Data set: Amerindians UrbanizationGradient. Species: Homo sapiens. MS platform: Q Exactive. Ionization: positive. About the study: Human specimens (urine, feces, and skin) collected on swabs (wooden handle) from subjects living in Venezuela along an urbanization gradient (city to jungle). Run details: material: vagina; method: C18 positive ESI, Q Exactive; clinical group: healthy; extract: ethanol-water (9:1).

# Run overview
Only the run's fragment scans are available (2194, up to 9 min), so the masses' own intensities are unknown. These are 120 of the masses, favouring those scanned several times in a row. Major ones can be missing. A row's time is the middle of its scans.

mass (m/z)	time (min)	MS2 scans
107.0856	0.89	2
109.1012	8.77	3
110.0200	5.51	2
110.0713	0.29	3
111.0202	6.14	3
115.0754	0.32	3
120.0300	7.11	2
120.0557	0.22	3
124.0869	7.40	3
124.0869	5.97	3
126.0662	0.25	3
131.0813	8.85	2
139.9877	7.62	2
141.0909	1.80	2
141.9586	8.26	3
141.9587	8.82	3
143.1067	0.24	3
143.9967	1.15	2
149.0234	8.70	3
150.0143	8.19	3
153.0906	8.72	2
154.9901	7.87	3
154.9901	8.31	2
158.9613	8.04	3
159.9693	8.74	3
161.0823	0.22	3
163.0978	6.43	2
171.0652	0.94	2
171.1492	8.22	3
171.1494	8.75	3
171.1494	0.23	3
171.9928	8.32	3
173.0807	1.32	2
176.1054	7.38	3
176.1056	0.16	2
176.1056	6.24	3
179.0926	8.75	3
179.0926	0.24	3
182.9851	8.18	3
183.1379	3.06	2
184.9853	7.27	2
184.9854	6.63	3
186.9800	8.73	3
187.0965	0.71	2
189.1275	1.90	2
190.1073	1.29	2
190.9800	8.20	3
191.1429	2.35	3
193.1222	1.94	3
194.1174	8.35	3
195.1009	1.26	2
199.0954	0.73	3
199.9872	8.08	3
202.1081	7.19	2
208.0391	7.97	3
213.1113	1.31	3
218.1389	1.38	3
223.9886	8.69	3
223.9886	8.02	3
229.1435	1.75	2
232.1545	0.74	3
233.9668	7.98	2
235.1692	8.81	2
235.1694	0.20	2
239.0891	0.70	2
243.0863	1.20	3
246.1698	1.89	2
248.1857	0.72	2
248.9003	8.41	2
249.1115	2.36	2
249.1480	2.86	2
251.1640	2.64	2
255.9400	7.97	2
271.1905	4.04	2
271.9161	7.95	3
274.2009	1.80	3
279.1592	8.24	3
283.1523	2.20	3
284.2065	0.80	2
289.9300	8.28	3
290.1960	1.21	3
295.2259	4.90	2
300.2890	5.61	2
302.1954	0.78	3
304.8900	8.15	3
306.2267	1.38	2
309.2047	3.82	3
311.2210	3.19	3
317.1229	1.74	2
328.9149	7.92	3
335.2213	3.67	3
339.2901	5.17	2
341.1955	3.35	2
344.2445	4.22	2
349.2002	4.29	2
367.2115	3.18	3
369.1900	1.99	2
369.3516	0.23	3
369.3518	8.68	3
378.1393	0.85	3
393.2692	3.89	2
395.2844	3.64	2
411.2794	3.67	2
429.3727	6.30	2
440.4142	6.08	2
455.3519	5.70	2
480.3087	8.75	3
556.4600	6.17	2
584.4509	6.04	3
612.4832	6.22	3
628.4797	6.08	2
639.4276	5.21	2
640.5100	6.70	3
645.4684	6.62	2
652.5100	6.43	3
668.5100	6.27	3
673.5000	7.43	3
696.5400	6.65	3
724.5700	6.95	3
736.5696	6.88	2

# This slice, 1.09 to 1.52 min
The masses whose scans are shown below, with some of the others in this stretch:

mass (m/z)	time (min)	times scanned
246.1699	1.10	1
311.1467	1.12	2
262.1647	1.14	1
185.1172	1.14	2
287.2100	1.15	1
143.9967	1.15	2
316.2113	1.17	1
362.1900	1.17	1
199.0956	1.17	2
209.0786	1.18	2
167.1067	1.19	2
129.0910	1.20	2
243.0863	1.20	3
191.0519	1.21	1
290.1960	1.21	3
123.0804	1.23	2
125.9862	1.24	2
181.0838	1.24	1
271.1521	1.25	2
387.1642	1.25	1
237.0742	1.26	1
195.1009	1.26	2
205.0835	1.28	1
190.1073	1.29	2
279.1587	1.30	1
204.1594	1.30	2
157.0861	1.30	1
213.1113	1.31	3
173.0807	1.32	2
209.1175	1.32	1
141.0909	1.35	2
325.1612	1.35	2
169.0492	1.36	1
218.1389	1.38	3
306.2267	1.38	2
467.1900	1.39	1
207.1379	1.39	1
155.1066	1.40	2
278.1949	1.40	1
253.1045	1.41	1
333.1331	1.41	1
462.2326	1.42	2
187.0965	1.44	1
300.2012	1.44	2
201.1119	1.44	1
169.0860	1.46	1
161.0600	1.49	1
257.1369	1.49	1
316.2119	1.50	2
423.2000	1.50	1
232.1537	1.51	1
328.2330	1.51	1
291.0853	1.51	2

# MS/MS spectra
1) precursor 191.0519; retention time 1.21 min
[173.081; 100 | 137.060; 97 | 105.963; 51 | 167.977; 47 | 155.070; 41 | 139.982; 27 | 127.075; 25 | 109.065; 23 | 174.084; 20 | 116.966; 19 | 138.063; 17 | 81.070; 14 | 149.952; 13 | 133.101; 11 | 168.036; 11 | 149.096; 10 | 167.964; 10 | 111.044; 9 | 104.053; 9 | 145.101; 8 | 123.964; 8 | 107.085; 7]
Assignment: No annotation.

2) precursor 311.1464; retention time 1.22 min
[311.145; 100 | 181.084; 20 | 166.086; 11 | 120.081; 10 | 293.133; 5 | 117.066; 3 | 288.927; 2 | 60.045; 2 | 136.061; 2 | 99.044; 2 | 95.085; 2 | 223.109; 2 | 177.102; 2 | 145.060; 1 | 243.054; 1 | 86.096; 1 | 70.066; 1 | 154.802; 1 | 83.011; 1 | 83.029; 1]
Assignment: Candidate ion formulas, none certain: C12H19N6O4+ 0.81. If right, neutral C12H18N6O4, [M+H]+. If C12H19N6O4+: fragments: 181.084 C6H9N6O+, 166.086 C9H12NO2+.

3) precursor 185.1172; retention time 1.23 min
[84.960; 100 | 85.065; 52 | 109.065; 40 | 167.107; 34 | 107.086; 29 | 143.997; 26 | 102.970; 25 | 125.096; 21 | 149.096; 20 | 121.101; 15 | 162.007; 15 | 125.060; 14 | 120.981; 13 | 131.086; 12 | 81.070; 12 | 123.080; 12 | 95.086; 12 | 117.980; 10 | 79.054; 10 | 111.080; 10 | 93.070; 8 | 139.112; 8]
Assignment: Precursor loses H2O to 167.107, 3 H2O to 131.086. Assigned product ions: 109.065 C7H9O+, 85.065 C5H9O+. Likely formula C10H16O3 ([M+H]+, ion C10H17O3+).

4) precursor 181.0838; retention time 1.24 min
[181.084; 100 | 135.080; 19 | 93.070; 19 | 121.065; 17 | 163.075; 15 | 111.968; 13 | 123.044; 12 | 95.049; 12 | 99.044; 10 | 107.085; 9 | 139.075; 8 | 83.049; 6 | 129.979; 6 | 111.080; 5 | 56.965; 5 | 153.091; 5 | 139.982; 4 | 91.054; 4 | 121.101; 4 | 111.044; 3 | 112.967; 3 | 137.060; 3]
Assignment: Tentative composition C8H14NaO3+. The call may need more than this one scan.

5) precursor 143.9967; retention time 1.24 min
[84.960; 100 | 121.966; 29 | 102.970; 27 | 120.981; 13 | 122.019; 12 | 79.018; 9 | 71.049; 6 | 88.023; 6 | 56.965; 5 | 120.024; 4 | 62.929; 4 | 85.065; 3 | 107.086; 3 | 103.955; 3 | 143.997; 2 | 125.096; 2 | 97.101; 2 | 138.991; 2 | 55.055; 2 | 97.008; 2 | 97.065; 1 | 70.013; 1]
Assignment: Reads as inorganic or metal-containing ion.

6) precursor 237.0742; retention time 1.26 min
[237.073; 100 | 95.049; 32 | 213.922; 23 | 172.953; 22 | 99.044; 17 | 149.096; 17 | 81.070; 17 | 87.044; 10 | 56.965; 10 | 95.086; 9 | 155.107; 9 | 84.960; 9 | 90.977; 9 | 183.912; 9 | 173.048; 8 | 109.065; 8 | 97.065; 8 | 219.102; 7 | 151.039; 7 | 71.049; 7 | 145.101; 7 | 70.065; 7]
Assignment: Low-mass fragments fit 99.044 C5H7O2+, 95.086 C7H11+, 95.049 C6H7O+, 87.044 C4H7O2+, 81.070 C6H9+.

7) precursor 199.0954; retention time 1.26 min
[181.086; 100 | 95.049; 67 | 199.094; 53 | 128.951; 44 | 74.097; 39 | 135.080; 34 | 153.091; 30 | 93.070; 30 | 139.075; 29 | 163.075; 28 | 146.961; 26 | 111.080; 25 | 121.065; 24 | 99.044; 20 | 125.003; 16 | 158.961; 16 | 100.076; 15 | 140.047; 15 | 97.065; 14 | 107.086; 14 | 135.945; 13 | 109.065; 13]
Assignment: Precursor loses H2O to 181.086, 2 H2O to 163.075, CH2O2 to 153.091, C2H4O2 to 139.075. Low-mass fragments fit 107.086 C8H11+, 93.070 C7H9+.

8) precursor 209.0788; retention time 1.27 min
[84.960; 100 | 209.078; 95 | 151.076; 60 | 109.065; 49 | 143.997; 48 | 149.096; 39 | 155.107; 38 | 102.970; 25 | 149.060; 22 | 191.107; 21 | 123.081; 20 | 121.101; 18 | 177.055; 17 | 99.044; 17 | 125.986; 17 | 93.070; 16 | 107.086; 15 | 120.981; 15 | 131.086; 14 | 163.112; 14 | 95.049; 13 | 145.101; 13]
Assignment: Tentative composition C9H14NaO4+. Another ion of the same compound would help confirm this.

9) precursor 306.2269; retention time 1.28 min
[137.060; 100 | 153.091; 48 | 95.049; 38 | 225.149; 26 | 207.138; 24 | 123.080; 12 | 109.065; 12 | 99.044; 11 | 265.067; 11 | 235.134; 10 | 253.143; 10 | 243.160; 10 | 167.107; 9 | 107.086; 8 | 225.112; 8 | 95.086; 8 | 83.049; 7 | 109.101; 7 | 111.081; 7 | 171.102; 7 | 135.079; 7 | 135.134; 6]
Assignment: Tentative composition C15H32NO5+. This scan alone may not settle the call.

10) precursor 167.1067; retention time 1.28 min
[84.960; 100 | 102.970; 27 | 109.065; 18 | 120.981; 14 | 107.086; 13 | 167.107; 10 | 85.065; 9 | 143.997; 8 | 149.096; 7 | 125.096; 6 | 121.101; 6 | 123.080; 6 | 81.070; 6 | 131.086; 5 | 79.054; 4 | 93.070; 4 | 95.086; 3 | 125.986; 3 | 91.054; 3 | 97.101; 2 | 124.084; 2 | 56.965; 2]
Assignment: Comes out with scan 3, and together they fit one molecule, C10H16O3, as [M+H]+ there and [M+H-H2O]+ here. The ion is then C10H15O2+.

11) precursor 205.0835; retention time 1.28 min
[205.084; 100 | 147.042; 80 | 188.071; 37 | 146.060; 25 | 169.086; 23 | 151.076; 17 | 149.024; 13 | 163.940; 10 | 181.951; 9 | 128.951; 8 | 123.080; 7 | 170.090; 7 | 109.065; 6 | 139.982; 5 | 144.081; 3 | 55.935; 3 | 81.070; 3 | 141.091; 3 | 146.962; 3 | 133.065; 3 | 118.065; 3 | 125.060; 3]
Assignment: Assigned product ions: 169.086 C9H13O3+, 147.042 C7H8NaO2+. Tentative composition C10H14NaO3+.

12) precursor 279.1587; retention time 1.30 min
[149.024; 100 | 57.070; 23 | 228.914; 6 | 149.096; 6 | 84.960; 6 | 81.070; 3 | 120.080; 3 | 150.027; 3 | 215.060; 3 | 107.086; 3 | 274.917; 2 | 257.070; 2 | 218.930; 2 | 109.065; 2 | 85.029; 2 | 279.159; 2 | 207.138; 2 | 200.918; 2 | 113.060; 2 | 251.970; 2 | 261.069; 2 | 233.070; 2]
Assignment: Fragment formulas: 149.024 C8H5O3+, 57.070 C4H9+. Likely Diisobutyl phthalate, CC(C)COC(=O)c1ccccc1C(=O)OCC(C)C or a close isomer (C16H22O4, [M+H]+).

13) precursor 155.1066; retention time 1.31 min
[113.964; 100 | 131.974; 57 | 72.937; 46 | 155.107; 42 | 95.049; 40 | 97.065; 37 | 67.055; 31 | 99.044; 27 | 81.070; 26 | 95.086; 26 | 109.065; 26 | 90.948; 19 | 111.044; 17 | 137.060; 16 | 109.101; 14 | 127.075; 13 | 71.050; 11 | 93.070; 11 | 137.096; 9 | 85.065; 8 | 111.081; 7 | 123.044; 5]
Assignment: Precursor loses CH2O2 to 109.101, C2H6O to 109.065, C4H8 to 99.044, C2H4O2 to 95.086. Peaks explained: 99.044 C5H7O2+, 97.065 C6H9O+, 95.049 C6H7O+, 67.055 C5H7+. Likely formula C9H14O2 ([M+H]+, ion C9H15O2+).

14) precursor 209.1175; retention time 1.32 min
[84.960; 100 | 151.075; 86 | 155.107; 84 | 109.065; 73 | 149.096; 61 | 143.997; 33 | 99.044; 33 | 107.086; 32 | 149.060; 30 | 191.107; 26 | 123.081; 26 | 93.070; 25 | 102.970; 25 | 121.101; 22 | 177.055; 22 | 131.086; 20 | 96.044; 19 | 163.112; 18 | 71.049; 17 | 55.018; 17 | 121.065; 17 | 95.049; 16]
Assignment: Precursor loses H2O to 191.107, CH2O2 to 163.112. Ion formula C12H17O3+; adduct and structure open.

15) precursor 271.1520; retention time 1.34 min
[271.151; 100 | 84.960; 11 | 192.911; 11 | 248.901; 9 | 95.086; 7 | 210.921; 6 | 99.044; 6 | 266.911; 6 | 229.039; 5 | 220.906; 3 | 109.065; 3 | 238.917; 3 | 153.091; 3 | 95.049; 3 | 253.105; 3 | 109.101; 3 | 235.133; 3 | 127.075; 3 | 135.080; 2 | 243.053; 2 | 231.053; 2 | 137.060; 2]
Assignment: Low-mass fragments fit 109.101 C8H13+, 95.086 C7H11+.

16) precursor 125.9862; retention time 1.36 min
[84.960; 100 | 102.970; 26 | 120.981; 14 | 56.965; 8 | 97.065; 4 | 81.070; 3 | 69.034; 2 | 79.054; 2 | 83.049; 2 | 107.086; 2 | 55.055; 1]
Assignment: Probably not a sample metabolite as such: calcium adduct ion, CaC3H4NO2+.

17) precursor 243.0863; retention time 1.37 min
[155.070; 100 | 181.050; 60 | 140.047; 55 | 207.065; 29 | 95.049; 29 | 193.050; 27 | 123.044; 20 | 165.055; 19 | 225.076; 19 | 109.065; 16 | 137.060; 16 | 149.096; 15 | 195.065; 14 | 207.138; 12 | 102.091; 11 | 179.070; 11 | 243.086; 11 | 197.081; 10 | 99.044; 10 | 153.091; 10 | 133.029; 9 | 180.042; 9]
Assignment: Precursor loses H2O to 225.076, 2 H2O to 207.065, CH2O2 to 197.081, CH2O2 + H2O to 179.070. Peaks explained: 207.065 C11H11O4+, 181.050 C9H9O4+, 155.070 C8H11O3+. [M+H]+ of C11H14O6; best candidate, uncertain: 2,3-dihydroxy-1-(4-hydroxy-3,5-dimethoxyphenyl)propan-1-one, COc1cc(C(=O)C(O)CO)cc(OC)c1O.
Candidates for C11H14O6 [M+H]+, with the chance of each: 2,3-dihydroxy-1-(4-hydroxy-3,5-dimethoxyphenyl)propan-1-one, COc1cc(C(=O)C(O)CO)cc(OC)c1O 60% | methyl 2-hydroxy-2-(4-hydroxy-3,5-dimethoxyphenyl)acetate, COC(=O)C(O)c1cc(OC)c(O)c(OC)c1 3% | something else 37%

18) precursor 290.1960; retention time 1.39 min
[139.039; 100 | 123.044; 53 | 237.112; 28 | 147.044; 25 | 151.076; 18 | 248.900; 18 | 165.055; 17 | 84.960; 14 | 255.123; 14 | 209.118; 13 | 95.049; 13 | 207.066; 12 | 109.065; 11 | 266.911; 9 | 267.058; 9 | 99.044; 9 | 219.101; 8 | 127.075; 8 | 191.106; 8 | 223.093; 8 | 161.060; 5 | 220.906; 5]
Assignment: Low-mass fragments fit 127.075 C7H11O2+.

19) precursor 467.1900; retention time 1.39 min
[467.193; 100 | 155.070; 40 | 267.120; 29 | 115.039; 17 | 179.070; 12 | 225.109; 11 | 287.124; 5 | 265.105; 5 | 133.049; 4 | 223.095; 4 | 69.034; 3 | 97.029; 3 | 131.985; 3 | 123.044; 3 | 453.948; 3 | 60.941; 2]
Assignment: Low-mass fragments fit 115.039 C5H7O3+, 97.029 C5H5O2+, 69.034 C4H5O+. Candidate ion formulas, none certain: C17H32N4O9P+ 0.09.

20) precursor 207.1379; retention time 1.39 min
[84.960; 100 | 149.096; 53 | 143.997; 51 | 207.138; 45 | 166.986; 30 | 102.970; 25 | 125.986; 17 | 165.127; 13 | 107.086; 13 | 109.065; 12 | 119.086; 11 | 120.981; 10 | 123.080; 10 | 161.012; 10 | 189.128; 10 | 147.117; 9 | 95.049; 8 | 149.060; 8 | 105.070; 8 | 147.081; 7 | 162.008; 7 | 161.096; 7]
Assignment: Precursor loses C2H2O to 165.127. Assigned ions: 165.127 C11H17O+, 107.086 C8H11+. Ion formula C13H19O2+; adduct and structure open. Much of the strong signal is not assigned to this ion.

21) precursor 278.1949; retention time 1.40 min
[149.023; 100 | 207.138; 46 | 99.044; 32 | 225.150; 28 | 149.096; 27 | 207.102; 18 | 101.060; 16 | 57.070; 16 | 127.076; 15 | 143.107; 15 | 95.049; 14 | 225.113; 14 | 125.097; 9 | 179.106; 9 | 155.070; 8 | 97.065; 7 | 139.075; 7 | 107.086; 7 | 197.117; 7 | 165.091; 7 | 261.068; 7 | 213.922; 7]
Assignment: Likely formula C13H24O5 ([M+NH4]+, ion C13H28NO5+). This scan alone may not settle the call.

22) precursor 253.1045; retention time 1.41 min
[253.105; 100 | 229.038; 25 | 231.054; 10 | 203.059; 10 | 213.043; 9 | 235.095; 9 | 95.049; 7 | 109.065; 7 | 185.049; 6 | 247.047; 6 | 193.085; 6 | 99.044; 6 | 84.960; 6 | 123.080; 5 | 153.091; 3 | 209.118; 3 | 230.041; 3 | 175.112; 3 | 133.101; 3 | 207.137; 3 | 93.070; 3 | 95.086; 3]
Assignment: Precursor loses H2O to 235.095. Tentative composition C11H18NaO5+. This scan alone may not settle the call.

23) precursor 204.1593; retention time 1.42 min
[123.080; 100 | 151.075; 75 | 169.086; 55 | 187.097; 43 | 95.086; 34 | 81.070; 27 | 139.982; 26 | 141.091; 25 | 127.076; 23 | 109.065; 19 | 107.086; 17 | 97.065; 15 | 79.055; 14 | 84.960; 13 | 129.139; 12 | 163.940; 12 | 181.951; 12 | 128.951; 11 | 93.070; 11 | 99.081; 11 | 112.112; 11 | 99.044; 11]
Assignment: Fragments: 95.086 C7H11+, 81.070 C6H9+. Likely formula C10H18O3 ([M+NH4]+, ion C10H22NO3+).

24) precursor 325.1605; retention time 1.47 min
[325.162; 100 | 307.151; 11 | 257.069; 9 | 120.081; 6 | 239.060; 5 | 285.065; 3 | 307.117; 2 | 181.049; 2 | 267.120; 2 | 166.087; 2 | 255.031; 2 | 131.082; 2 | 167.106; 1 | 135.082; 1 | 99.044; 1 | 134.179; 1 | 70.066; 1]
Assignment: Precursor loses H2O to 307.151. Low-mass fragments fit 120.081 C8H10N+, 70.066 C4H8N+. Often a marker: 120.081 (phenylalanine immonium); isomers are possible.

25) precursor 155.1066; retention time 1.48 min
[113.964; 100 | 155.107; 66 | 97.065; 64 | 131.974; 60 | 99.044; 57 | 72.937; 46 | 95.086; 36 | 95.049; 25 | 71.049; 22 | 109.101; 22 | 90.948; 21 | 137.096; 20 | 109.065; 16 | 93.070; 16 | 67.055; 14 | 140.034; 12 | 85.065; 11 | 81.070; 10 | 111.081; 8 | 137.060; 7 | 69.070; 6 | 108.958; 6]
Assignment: Precursor loses H2O to 137.096, CH2O2 to 109.101, C4H8 to 99.044, C2H4O2 to 95.086. Fragments: 99.044 C5H7O2+, 97.065 C6H9O+, 95.086 C7H11+. Ion formula C9H15O2+; adduct and structure open. Possibly formed in the source.

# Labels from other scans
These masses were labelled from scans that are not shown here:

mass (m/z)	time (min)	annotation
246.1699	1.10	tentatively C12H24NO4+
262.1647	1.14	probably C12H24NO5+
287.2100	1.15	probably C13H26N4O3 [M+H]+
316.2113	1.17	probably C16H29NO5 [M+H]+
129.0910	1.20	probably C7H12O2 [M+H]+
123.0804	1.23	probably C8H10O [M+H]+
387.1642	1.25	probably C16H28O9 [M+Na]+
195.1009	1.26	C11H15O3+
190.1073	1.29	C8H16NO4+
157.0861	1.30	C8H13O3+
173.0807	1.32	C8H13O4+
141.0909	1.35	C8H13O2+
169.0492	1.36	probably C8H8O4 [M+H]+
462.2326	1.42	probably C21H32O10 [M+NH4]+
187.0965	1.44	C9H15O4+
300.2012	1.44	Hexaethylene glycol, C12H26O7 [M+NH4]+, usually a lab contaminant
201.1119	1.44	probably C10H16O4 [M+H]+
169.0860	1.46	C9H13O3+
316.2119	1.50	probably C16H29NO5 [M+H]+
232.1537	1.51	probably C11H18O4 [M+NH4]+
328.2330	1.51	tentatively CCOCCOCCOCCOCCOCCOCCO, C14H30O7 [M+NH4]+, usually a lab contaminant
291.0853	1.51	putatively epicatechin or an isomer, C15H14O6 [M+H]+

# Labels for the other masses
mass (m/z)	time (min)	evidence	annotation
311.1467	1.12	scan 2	unknown
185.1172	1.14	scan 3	probably C10H16O3 [M+H]+
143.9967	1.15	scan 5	probably an inorganic or metal-containing ion
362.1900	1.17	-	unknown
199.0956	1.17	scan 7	unknown
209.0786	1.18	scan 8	tentatively C9H14NaO4+
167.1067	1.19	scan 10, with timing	probably [M+H-H2O]+ of the molecule that gives 185.1172 (C10H16O3)
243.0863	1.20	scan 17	tentatively 2,3-dihydroxy-1-(4-hydroxy-3,5-dimethoxyphenyl)propan-1-one, C11H14O6 [M+H]+
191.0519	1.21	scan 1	unknown
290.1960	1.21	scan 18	unknown
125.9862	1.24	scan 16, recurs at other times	probably a calcium adduct ion (perhaps background, or a peak's tail)
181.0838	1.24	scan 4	tentatively C8H14NaO3+
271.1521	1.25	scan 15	unknown
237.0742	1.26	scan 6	unknown
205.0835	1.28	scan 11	tentatively C10H14NaO3+
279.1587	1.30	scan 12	likely Diisobutyl phthalate or an isomer, C16H22O4 [M+H]+, usually a lab contaminant
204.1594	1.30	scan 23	probably C10H18O3 [M+NH4]+
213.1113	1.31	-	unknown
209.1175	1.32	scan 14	C12H17O3+
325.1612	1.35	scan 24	unknown
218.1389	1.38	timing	probably [M+NH4]+ of the molecule that gives 201.1119 (C10H16O4)
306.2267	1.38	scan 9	tentatively C15H32NO5+
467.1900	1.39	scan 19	unknown
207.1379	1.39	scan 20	probably C13H19O2+ (the spectrum may be mixed)
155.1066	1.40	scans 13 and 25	probably C9H14O2 [M+H]+
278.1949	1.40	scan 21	probably C13H24O5 [M+NH4]+
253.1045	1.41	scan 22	tentatively C11H18NaO5+
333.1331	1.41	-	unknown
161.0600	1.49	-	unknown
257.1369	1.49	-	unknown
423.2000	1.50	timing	probably [2M+Na]+ of the molecule that gives 201.1119 (C10H16O4)

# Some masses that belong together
- At 1.14 min, 2 masses probably come from one molecule, C10H16O3: 185.1172 [M+H]+ and 167.1067 [M+H-H2O]+.
- At 1.44 min, 3 masses probably come from one molecule, C10H16O4: 201.1119 [M+H]+, 218.1389 [M+NH4]+ and 423.2000 [2M+Na]+.